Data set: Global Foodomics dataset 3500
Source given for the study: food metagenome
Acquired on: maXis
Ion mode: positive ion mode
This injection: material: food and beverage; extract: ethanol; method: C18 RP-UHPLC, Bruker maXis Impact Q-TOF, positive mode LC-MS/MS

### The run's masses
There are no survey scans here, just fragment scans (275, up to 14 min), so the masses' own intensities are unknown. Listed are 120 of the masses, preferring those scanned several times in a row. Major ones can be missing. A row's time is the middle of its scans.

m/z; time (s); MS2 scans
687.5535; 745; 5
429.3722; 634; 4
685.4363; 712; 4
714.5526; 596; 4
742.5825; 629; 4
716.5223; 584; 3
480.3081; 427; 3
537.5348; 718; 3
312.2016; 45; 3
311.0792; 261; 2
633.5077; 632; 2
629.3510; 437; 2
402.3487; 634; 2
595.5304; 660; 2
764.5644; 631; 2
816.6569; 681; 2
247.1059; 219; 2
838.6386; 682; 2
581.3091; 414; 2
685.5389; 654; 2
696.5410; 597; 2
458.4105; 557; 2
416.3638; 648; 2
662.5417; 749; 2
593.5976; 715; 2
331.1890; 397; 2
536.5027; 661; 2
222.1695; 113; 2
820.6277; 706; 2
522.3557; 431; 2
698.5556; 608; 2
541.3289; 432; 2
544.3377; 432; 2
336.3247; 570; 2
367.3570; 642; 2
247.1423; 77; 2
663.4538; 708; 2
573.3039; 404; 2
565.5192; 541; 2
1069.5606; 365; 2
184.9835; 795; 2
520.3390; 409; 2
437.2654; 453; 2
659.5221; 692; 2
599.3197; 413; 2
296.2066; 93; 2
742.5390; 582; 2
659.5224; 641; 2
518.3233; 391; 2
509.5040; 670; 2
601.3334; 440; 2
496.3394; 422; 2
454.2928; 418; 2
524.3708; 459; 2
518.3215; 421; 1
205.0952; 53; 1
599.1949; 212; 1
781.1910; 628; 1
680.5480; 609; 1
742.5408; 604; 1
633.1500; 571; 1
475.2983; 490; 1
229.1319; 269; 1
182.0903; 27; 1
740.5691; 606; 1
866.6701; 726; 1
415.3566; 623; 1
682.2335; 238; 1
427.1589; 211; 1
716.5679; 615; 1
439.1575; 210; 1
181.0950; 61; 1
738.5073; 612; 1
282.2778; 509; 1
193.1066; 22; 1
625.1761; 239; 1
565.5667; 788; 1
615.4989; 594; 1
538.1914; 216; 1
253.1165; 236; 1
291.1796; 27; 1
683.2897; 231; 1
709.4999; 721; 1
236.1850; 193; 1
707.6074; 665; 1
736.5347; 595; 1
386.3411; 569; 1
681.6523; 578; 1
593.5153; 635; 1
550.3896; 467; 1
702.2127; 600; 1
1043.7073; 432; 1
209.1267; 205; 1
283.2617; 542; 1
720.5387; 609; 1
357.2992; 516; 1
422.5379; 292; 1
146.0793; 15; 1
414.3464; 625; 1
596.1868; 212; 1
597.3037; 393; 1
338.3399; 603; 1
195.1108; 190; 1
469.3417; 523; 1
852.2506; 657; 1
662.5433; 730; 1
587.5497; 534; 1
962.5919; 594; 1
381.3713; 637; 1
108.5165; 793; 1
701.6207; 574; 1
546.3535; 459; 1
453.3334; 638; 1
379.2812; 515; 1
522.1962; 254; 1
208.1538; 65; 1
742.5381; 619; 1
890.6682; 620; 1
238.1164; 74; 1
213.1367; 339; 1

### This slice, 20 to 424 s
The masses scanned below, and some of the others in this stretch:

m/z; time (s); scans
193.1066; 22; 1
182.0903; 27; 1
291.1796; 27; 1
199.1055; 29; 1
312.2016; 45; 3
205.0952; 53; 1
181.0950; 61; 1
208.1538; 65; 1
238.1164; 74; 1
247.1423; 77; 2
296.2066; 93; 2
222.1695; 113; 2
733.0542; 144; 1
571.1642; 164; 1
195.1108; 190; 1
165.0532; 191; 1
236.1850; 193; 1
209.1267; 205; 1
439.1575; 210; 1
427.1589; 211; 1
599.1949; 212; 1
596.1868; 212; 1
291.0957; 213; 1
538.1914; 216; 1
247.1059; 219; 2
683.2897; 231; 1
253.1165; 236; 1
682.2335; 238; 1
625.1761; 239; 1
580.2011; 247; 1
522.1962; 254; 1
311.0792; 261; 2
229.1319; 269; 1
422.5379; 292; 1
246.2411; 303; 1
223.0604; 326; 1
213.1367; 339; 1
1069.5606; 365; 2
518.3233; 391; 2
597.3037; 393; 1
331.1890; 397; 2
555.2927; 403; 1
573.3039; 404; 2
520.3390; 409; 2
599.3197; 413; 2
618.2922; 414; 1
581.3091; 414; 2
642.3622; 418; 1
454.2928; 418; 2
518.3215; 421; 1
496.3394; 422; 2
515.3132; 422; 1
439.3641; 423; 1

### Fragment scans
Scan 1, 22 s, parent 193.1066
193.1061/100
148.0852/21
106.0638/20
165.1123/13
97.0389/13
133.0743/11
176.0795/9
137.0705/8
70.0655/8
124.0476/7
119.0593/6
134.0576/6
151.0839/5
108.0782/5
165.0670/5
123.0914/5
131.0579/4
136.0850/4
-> Tentative composition C9H13N4O+. Estimated probability 0.61.
Peaks:
70.0655 = C4H8N+ (C5H5N3O lost)
97.0389 = C4H5N2O+ (C5H8N2 lost)
106.0638 = C7H8N+ (C2H5N3O lost)
119.0593 = C7H7N2+ (C2H6N2O lost)
123.0914 = C7H11N2+ (C2H2N2O lost)
131.0579 = C8H7N2+ (CH6N2O lost)
133.0743 = C8H9N2+ (CH4N2O lost)
136.0850 = C7H10N3+ (C2H3NO lost)
137.0705 = C7H9N2O+ (C2H4N2 lost)
148.0852 = C8H10N3+ (CH3NO lost)
151.0839 = C8H11N2O+ (CH2N2 lost)
165.1123 = C8H13N4+ (CO lost)
176.0795 = C9H10N3O+ (NH3 lost)
193.1061 = precursor

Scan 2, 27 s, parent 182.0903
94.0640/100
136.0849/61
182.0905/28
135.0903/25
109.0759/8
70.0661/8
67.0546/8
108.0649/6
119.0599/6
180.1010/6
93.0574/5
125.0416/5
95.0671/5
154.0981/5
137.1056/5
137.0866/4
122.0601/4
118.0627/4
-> Mass differences fit CH2O2 to 136.0849. Small ions: 108.0649 C3H10NO3+. No confident formula. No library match.

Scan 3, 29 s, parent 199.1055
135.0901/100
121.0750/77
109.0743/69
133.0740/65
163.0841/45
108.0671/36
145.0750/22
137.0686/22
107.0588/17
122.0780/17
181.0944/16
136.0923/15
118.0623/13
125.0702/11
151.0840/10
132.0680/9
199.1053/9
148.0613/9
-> Ion C9H15N2O3+, likely [M+H]+ of C9H14N2O3; structure open. Estimated probability 1.00. Class: Diazines.
Possible structures for C9H14N2O3 [M+H]+ (probability):
2-Methyl-3-(2',3',4'-trihydroxybutyl)pyrazine, Cc1nccnc1CC(O)C(O)CO: 36%
4-(6-methylpyrazin-2-yl)butane-1,2,3-triol, Cc1cncc(CC(O)C(O)CO)n1: 17%
other: 47%
Peaks:
107.0588 = C6H7N2+ (C3H8O3 lost)
109.0743 = C6H9N2+ (C3H6O3 lost)
121.0750 = C7H9N2+ (C2H6O3 lost)
125.0702 = C6H9N2O+ (C3H6O2 lost)
133.0740 = C8H9N2+
135.0901 = C8H11N2+ (CH2O2 + H2O lost)
137.0686 = C7H9N2O+ (C2H6O2 lost)
145.0750 = C9H9N2+ (3 H2O lost)
151.0840 = C8H11N2O+ (CH4O2 lost)
163.0841 = C9H11N2O+ (2 H2O lost)
181.0944 = C9H13N2O2+ (H2O lost)
199.1053 = precursor

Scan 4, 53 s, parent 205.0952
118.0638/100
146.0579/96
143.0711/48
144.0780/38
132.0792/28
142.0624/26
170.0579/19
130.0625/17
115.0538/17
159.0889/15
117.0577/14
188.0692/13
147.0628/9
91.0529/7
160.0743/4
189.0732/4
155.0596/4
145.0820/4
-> [M+H]+, C11H12N2O2, NC(Cc1c[nH]c2ccccc12)C(=O)O, Tryptophan [level 2] Regioisomers cannot be ruled out by MS2. Belongs to Organoheterocyclic compounds / Indoles and derivatives.
Peaks:
91.0529 = C7H7+ (C4H6N2O2 lost)
115.0538 = C9H7+ (C2H6N2O2 lost)
118.0638 = C8H8N+ (piece *c1c[nH]c2ccccc12)
132.0792 = C9H10N+ (piece *Cc1c[nH]c2ccccc12)
146.0579 = C9H8NO+ (C2H5NO lost)
159.0889 = C10H11N2+ tryptophan immonium
170.0579 = C11H8NO+ (H2O + NH3 lost)
188.0692 = C11H10NO2+ (NH3 lost)

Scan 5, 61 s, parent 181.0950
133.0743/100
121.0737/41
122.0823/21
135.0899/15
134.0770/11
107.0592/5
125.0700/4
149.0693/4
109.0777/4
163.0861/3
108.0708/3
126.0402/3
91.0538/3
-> Composition C9H13N2O2+; not identified further. Estimated probability 1.00.
Peaks:
107.0592 = C6H7N2+ (C3H6O2 lost)
121.0737 = C7H9N2+ (C2H4O2 lost)
133.0743 = C8H9N2+ (CH4O2 lost)
135.0899 = C8H11N2+ (CH2O2 lost)

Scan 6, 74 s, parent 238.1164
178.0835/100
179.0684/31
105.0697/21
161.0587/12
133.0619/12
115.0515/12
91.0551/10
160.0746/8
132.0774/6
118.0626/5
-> Small ions: 105.0697 C8H9+. Ranked ion formulas (unconfirmed): C11H16N3O3+ 0.18. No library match.

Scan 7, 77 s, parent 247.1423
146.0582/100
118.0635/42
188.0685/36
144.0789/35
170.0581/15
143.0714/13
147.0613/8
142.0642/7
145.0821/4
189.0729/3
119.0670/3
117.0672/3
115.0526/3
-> Composition C14H19N2O2+; not identified further. Estimated probability 1.00. Class: Carboxylic acids and derivatives.
Peaks:
118.0635 = C8H8N+ (C6H11NO2 lost)
142.0642 = C10H8N+ (C4H11NO2 lost)
144.0789 = C10H10N+ (C4H9NO2 lost)
146.0582 = C9H8NO+ (C5H11NO lost)
170.0581 = C11H8NO+
188.0685 = C11H10NO2+ (C3H9N lost)

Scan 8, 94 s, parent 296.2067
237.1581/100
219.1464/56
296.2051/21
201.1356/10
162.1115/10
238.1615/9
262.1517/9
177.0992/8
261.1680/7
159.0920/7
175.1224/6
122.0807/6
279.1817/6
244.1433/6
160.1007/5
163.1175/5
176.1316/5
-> Tentative composition C14H26N5O2+. Estimated probability 0.51.
Peaks:
175.1224 = C11H15N2+ (C3H11N3O2 lost)
201.1356 = C13H17N2+
219.1464 = C13H19N2O+ (CH7N3O lost)
237.1581 = C13H21N2O2+ (CH5N3 lost)
261.1680 = C14H21N4O+ (H2O + NH3 lost)
296.2051 = precursor

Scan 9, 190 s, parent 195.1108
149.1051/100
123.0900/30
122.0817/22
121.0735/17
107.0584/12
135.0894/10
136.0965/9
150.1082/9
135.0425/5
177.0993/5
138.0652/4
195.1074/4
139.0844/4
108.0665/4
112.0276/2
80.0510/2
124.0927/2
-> Ion C10H15N2O2+, likely [M+H]+ of C10H14N2O2; structure open. Estimated probability 0.96. Class: Diazines.
Possible structures for C10H14N2O2 [M+H]+ (probability):
4-(5,6-dimethylpyrazin-2-yl)butanoic acid, Cc1ncc(CCCC(=O)O)nc1C: 10%
Cc1cnc(C)c(CCCC(=O)O)n1 (in silico): 7%
Cc1cnc(CCCC(=O)O)c(C)n1 (in silico): 4%
other: 79%
Peaks:
107.0584 = C6H7N2+ (C4H8O2 lost)
123.0900 = C7H11N2+ (C3H4O2 lost)
135.0425 = C8H7O2+ (C2H8N2 lost)
135.0894 = C8H11N2+ (C2H4O2 lost)
139.0844 = C7H11N2O+ (C3H4O lost)
149.1051 = C9H13N2+ (CH2O2 lost)
177.0993 = C10H13N2O+ (H2O lost)

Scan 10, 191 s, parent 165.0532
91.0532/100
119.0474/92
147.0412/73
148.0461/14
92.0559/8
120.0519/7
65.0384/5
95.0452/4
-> Composition C9H9O3+; not identified further. Estimated probability 1.00. Class: Cinnamic acids and derivatives.
Peaks:
65.0384 = C5H5+ (C4H4O3 lost)
91.0532 = C7H7+ (C2H2O3 lost)
119.0474 = C8H7O+ (CH2O2 lost)

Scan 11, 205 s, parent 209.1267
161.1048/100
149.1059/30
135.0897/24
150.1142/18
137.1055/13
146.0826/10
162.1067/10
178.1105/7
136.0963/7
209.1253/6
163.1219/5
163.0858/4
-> Composition C11H17N2O2+; not identified further. Estimated probability 0.99.
Peaks:
135.0897 = C8H11N2+ (C3H6O2 lost)
137.1055 = C8H13N2+ (C3H4O2 lost)
149.1059 = C9H13N2+ (C2H4O2 lost)
161.1048 = C10H13N2+ (CH4O2 lost)
163.0858 = C9H11N2O+ (C2H6O lost)
163.1219 = C10H15N2+ (CH2O2 lost)
209.1253 = precursor

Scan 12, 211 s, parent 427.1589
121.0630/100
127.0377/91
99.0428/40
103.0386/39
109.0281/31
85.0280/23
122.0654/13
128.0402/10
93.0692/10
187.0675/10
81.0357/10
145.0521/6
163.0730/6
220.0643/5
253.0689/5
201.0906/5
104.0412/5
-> Composition C20H27O10+; not identified further. Estimated probability 1.00.
Possible structures for C20H28O11 [M+H-H2O]+ (probability):
CC(O)(CC(=O)O)CC(=O)OCC1OC(Oc2ccc(CCO)cc2)C(O)C(O)C1O: 21%
other: 79%
Peaks:
85.0280 = C4H5O2+
93.0692 = C7H9+
99.0428 = C5H7O2+
103.0386 = C4H7O3+
109.0281 = C6H5O2+
121.0630 = C8H9O+
127.0377 = C6H7O3+
163.0730 = C10H11O2+
201.0906 = C13H13O2+
253.0689 = C12H13O6+ (C8H14O4 lost)

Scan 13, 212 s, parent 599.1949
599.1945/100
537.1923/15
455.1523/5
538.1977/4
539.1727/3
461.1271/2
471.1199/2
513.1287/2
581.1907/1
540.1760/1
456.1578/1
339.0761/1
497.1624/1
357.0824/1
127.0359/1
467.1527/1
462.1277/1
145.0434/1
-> Ion C25H36NaO15+, likely [M+Na]+ of C25H36O15; structure open. Estimated probability 0.78.
Possible structures for C25H36O15 [M+Na]+ (probability):
CC(O)(CC(=O)O)CC(=O)OCC1OC(OCCc2ccc(O)cc2)C(OC2OCC(O)(CO)C2O)C(O)C1O: 21%
other: 79%
Peaks:
127.0359 = C4H8NaO3+
339.0761 = C8H19O14+
461.1271 = C19H25O13+ (C6H11NaO2 lost)
467.1527 = C22H27O11+
537.1923 = C24H34NaO12+ (CH2O3 lost)
599.1945 = precursor

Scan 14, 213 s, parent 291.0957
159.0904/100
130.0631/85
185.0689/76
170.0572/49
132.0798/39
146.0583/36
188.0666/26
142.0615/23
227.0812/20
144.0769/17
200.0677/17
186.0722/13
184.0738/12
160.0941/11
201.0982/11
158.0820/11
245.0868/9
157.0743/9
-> Tentatively Malonyltryptophan, O=C(O)CC(=O)NC(Cc1c[nH]c2ccccc12)C(=O)O (C14H14N2O5, [M+H]+). Estimated probability 0.66. Class: Carboxylic acids and derivatives.
Possible structures for C14H14N2O5 [M+H]+ (probability):
Malonyltryptophan, O=C(O)CC(=O)NC(Cc1c[nH]c2ccccc12)C(=O)O: 66%
other: 34%
Peaks:
130.0631 = C9H8N+ (C5H7NO5 lost)
132.0798 = C9H10N+ (C5H5NO5 lost)
146.0583 = C9H8NO+ (C5H7NO4 lost)
157.0743 = C10H9N2+ (C4H6O5 lost)
159.0904 = C10H11N2+ (C4H4O5 lost)
170.0572 = C11H8NO+ (C3H7NO4 lost)
185.0689 = C11H9N2O+ (C3H6O4 lost)
200.0677 = C12H10NO2+ (C2H5NO3 lost)
227.0812 = C13H11N2O2+ (CH2O2 + H2O lost)

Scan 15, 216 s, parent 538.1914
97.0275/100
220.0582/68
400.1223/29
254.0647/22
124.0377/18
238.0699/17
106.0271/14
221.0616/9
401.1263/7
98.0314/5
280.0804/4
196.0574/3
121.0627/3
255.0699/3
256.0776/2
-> [M+H]+ of C25H31NO12; a weak lead is O=C(OCC1(O)COC(OC2C(Oc3ccc(CCO)cc3)OC(CO)C(O)C2O)C1O)c1cccnc1 or something close to it. Estimated probability 0.56.
Peaks:
97.0275 = C5H5O2+
106.0271 = C6H4NO+
124.0377 = C6H6NO2+
220.0582 = C11H10NO4+
238.0699 = C11H12NO5+
254.0647 = C11H12NO6+
400.1223 = C17H22NO10+ (C8H10O2 lost)

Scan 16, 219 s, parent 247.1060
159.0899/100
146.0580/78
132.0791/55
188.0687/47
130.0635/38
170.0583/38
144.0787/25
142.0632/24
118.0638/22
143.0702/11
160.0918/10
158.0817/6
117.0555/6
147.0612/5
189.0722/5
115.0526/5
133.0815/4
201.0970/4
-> Putatively N-Acetyltryptophan (C13H14N2O3, [M+H]+): CC(O)=NC(Cc1c[nH]c2ccccc12)C(=O)O.
Peaks:
115.0526 = C9H7+ (C4H8N2O3 lost)
118.0638 = C8H8N+ (piece *c1c[nH]c2ccccc12)
130.0635 = C9H8N+ indolylmethyl (quinolinium)
132.0791 = C9H10N+ (piece *Cc1c[nH]c2ccccc12)
142.0632 = C10H8N+ (C3H7NO3 lost)
143.0702 = C7H11O3+ (C6H4N2 lost)
144.0787 = C10H10N+ (C3H5NO3 lost)
146.0580 = C9H8NO+ (C4H7NO2 lost)
159.0899 = C10H11N2+ tryptophan immonium
170.0583 = C11H8NO+ (C2H7NO2 lost)
188.0687 = C11H10NO2+ (piece *C(Cc1c[nH]c2ccccc12)C(=O)O)

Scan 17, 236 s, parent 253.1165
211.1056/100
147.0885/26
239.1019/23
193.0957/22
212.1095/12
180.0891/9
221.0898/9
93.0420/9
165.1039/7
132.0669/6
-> Ion C12H17N2O4+, likely [M+H]+ of C12H16N2O4; structure open. Estimated probability 0.97.
Possible structures for C12H16N2O4 [M+H]+ (probability):
COC(=O)c1ccc(NC(C(=O)O)C(C)C)cn1 (in silico): 18%
COC(=O)c1cc(NC(C(=O)O)C(C)C)ccn1: 4%
other: 78%
Peaks:
193.0957 = C10H13N2O2+ (C2H4O2 lost)
211.1056 = C10H15N2O3+ (C2H2O lost)
221.0898 = C11H13N2O3+ (CH4O lost)
239.1019 = C11H15N2O4+ (CH2 lost)

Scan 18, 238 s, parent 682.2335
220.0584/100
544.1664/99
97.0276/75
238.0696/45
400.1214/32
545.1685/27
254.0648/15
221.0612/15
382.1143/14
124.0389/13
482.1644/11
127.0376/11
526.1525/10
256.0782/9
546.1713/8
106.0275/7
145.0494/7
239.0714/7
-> Ion C31H40NO16+, likely [M+H]+ of C31H39NO16; structure open. Estimated probability 0.82.
Peaks:
97.0276 = C5H5O2+
106.0275 = C6H4NO+
124.0389 = C6H6NO2+
127.0376 = C6H7O3+
145.0494 = C6H9O4+
220.0584 = C11H10NO4+
238.0696 = C11H12NO5+
254.0648 = C11H12NO6+
256.0782 = C11H14NO6+
382.1143 = C10H24NO14+
400.1214 = C17H22NO10+
526.1525 = C23H28NO13+ (C8H12O3 lost)

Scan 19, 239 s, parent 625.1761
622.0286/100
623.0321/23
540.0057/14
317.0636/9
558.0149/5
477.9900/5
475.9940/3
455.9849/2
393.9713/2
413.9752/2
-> Composition C28H33O16+; not identified further. Some main peaks are unassigned, so the spectrum may be mixed.

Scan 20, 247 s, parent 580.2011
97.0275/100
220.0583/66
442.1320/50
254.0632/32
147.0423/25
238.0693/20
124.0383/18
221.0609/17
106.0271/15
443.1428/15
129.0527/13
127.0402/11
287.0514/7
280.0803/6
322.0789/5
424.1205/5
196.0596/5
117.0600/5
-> Ion C27H34NO13+, likely [M+H]+ of C27H33NO13; structure open. Estimated probability 0.84.
Peaks:
97.0275 = C5H5O2+
106.0271 = C6H4NO+
124.0383 = C6H6NO2+
129.0527 = C6H9O3+
147.0423 = C9H7O2+
196.0596 = C9H10NO4+
220.0583 = C11H10NO4+
238.0693 = C11H12NO5+
254.0632 = C11H12NO6+
280.0803 = C13H14NO6+
287.0514 = C15H11O6+
424.1205 = C19H22NO10+ (C8H12O3 lost)
442.1320 = C19H24NO11+ (C8H10O2 lost)

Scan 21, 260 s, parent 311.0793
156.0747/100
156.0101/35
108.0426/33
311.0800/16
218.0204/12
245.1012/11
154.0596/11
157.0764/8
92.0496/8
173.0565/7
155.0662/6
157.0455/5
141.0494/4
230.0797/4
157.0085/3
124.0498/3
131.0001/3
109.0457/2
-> Likely Sulfadimethoxine, COc1cc(NS(=O)(=O)c2ccc(N)cc2)nc(OC)n1 (C12H14N4O4S, [M+H]+). Estimated probability 0.78. Class: Benzene and substituted derivatives.
Possible structures for C12H14N4O4S [M+H]+ (probability):
Sulfadimethoxine, COc1cc(NS(=O)(=O)c2ccc(N)cc2)nc(OC)n1: 78%
sulphamoprine, COc1cc(OC)nc(NS(=O)(=O)c2ccc(N)cc2)n1: 9%
Sulfadoxine, COc1ncnc(NS(=O)(=O)c2ccc(N)cc2)c1OC: 5%
other: 8%
Peaks:
92.0496 = C6H6N+ (piece *c1ccc(N)cc1)
108.0426 = C6H6NO+
154.0596 = C6H8N3O2+ (piece *Nc1cc(OC)nc(OC)n1)
156.0101 = C6H6NO2S+ (piece *S(=O)(=O)c1ccc(N)cc1)
156.0747 = C6H10N3O2+ (piece *Nc1cc(OC)nc(OC)n1)
218.0204 = C6H8N3O4S+ (piece *S(=O)(=O)Nc1cc(OC)nc(OC)n1)
245.1012 = C12H13N4O2+ (H2O2S lost)
311.0800 = precursor

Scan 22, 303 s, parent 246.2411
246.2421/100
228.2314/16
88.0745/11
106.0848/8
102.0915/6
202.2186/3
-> Composition C14H32NO2+; not identified further. Estimated probability 1.00.
Peaks:
228.2314 = C14H30NO+ (H2O lost)
246.2421 = precursor

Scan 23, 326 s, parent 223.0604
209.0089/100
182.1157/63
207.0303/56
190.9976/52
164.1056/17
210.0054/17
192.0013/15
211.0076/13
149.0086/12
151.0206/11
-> Probably not a sample metabolite as such: iron adduct ion, FeC7H19O4+. This scan alone may not settle the call. Estimated probability 0.64.

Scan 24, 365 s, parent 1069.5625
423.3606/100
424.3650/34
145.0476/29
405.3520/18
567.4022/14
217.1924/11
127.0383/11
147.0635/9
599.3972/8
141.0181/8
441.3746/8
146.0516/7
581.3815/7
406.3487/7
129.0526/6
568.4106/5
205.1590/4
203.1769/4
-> Likely Soyasaponin bg, CC1=C(O)C(=O)CC(OC2CC(C)(C)CC3C4=CCC5C6(C)CCC(OC7OC(C(=O)O)C(O)C(O)C7OC7OC(CO)C(O)C(O)C7OC7OC(C)C(O)C(O)C7O)C(C)(CO)C6CCC5(C)C4(C)CCC23C)O1 or a close isomer (C54H84O21, [M+H]+). Estimated probability 0.71.
Peaks:
127.0383 = C6H7O3+
129.0526 = C6H9O3+
141.0181 = C6H5O4+
145.0476 = C6H9O4+
147.0635 = C6H11O4+
217.1924 = C16H25+
405.3520 = C23H49O5+
423.3606 = C30H47O+
599.3972 = C29H59O12+

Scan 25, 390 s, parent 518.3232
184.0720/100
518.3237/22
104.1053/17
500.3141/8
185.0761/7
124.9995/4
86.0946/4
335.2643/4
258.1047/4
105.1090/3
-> Level 3: LPC 18:3 | C26H48NO7P | [M+H]+.
Peaks:
104.1053 = C5H14NO+
124.9995 = C2H6O4P+
184.0720 = C5H15NO4P+
518.3237 = precursor

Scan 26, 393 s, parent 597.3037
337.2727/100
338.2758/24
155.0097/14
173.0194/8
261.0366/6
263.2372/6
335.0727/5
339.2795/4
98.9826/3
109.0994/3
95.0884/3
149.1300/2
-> A weak lead: LPI 18:2, C27H49O12P, [M+H]+. Estimated probability 0.67.
Peaks:
155.0097 = C3H8O5P+
173.0194 = C3H10O6P+
335.0727 = C9H20O11P+
337.2727 = C21H37O3+

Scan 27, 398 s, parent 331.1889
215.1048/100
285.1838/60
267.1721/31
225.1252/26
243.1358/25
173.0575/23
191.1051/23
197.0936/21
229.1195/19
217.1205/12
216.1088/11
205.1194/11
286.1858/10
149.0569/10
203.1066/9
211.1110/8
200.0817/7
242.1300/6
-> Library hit: carnosol; C20H26O4; [M+H]+; CC(C)c1cc2c(c(O)c1O)C13CCCC(C)(C)C1CC2OC3=O. No standard was run, so an isomer is possible.
Peaks:
173.0575 = C11H9O2+ (C9H18O2 lost)
191.1051 = C12H15O2+ (C8H12O2 lost)
197.0936 = C14H13O+ (C6H14O3 lost)
203.1066 = C13H15O2+ (C7H12O2 lost)
205.1194 = C13H17O2+ (C7H10O2 lost)
211.1110 = C15H15O+ (C5H12O3 lost)
215.1048 = C14H15O2+ (C6H12O2 lost)
217.1205 = C14H17O2+ (C6H10O2 lost)
225.1252 = C16H17O+ (C4H10O3 lost)
229.1195 = C15H17O2+ (C5H10O2 lost)
243.1358 = C16H19O2+ (C4H8O2 lost)
267.1721 = C19H23O+ (CH2O2 + H2O lost)
285.1838 = C19H25O2+ (CH2O2 lost)

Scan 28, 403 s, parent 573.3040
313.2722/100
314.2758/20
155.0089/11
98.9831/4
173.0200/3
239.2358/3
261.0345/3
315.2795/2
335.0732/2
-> Probably LPI 16:0, C25H49O12P, as [M+H]+. Estimated probability 0.90.
Peaks:
155.0089 = C3H8O5P+
313.2722 = C19H37O3+

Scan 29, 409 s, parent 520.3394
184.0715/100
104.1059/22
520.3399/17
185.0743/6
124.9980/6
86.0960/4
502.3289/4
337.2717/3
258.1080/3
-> Level 3: LPC 18:2 | C26H50NO7P | [M+H]+. Double-bond position and branching are not determined.
Peaks:
104.1059 = C5H14NO+
124.9980 = C2H6O4P+
184.0715 = C5H15NO4P+
520.3399 = precursor

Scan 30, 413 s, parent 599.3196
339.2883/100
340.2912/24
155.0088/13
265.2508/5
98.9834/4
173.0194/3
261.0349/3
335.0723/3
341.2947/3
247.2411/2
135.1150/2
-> Ion C27H52O12P+, likely [M+H]+ of C27H51O12P; structure open. Estimated probability 0.99. Class: Glycerophospholipids.
Peaks:
155.0088 = C3H8O5P+
265.2508 = C18H33O+
339.2883 = C21H39O3+

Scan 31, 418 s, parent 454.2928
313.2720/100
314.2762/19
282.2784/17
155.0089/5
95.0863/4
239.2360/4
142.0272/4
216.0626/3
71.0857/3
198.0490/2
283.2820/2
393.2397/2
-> Lipid: LPE 16:0 (C21H44NO7P, [M+H]+). The spectrum gives chain length, not branching or attachment site.
Peaks:
155.0089 = C3H8O5P+
282.2784 = C18H36NO+ (C3H9O6P lost)
313.2720 = C19H37O3+ (C2H8NO4P lost)

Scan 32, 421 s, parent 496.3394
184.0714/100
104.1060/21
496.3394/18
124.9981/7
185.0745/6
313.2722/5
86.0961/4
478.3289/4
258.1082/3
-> [M+H]+ of LPC 16:0, C24H50NO7P (rule-based lipid annotation).
Peaks:
104.1060 = C5H14NO+
124.9981 = C2H6O4P+
184.0714 = C5H15NO4P+
313.2722 = C19H37O3+ (C5H14NO4P lost)
496.3394 = precursor

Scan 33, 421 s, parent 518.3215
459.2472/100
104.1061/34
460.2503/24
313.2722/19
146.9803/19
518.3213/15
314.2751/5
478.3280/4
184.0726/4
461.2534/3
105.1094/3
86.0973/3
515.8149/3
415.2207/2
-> Appears at about the same time as scan 32, and together they fit one molecule, C24H50NO7P, as [M+H]+ there and [M+Na]+ here. Level 3: C24H50NO7P | [M+Na]+ | LPC 16:0 or isomer. Class: lysophosphatidylcholine.
Peaks:
104.1061 = C5H14NO+
146.9803 = C2H5NaO4P+
313.2722 = C19H37O3+
459.2472 = C21H41NaO7P+ (C3H9N lost)

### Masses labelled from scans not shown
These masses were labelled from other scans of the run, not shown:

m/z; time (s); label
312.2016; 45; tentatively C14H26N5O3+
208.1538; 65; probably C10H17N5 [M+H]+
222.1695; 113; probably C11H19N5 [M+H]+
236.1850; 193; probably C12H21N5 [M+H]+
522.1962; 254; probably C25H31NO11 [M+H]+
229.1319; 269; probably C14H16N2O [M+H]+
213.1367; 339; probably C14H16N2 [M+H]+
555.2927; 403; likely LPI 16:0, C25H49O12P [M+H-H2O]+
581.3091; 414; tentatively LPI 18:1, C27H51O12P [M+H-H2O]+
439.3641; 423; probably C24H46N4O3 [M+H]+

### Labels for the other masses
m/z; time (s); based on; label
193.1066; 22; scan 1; tentatively C9H13N4O+
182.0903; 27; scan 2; unassigned
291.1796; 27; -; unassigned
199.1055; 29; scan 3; probably C9H14N2O3 [M+H]+
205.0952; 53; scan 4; putatively Tryptophan, C11H12N2O2 [M+H]+
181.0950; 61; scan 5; C9H13N2O2+
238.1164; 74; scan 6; unassigned
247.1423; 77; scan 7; C14H19N2O2+
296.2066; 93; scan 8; tentatively C14H26N5O2+
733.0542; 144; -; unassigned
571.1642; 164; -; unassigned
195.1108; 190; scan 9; probably C10H14N2O2 [M+H]+
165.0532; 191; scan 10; C9H9O3+
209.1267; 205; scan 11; C11H17N2O2+
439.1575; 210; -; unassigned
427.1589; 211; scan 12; C20H27O10+
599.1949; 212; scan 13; probably C25H36O15 [M+Na]+
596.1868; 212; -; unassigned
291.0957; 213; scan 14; tentatively Malonyltryptophan, C14H14N2O5 [M+H]+
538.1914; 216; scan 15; tentatively O=C(OCC1(O)COC(OC2C(Oc3ccc(CCO)cc3)OC(CO)C(O)C2O)C1O)c1cccnc1 or an isomer, C25H31NO12 [M+H]+
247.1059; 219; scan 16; putatively N-Acetyltryptophan, C13H14N2O3 [M+H]+
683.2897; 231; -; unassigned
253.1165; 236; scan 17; probably C12H16N2O4 [M+H]+
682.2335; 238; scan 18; probably C31H39NO16 [M+H]+
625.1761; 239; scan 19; probably C28H33O16+ (the spectrum may be mixed)
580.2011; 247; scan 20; probably C27H33NO13 [M+H]+
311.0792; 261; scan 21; likely Sulfadimethoxine, C12H14N4O4S [M+H]+, often an added standard
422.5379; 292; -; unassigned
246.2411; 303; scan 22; C14H32NO2+
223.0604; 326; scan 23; probably an iron adduct ion
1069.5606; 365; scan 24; likely Soyasaponin bg or an isomer, C54H84O21 [M+H]+
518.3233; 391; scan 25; LPC 18:3, C26H48NO7P [M+H]+
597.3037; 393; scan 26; tentatively LPI 18:2, C27H49O12P [M+H]+
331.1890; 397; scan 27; putatively carnosol, C20H26O4 [M+H]+
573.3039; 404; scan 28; likely LPI 16:0, C25H49O12P [M+H]+
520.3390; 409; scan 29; LPC 18:2, C26H50NO7P [M+H]+
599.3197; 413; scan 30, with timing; probably [M+H]+ of the molecule that gives 581.3091 (tentatively LPI 18:1)
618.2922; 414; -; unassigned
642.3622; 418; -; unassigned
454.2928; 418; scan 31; LPE 16:0, C21H44NO7P [M+H]+
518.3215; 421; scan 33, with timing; probably [M+Na]+ of the molecule that gives 496.3394 (LPC 16:0)
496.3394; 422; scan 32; LPC 16:0, C24H50NO7P [M+H]+
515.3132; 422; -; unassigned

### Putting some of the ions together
- At 414 s, 2 masses probably come from one molecule, tentatively LPI 18:1 (C27H51O12P): 581.3091 [M+H-H2O]+ and 599.3197 [M+H]+.
- At 422 s, 2 masses probably come from one molecule, LPC 16:0 (C24H50NO7P): 496.3394 [M+H]+ and 518.3215 [M+Na]+.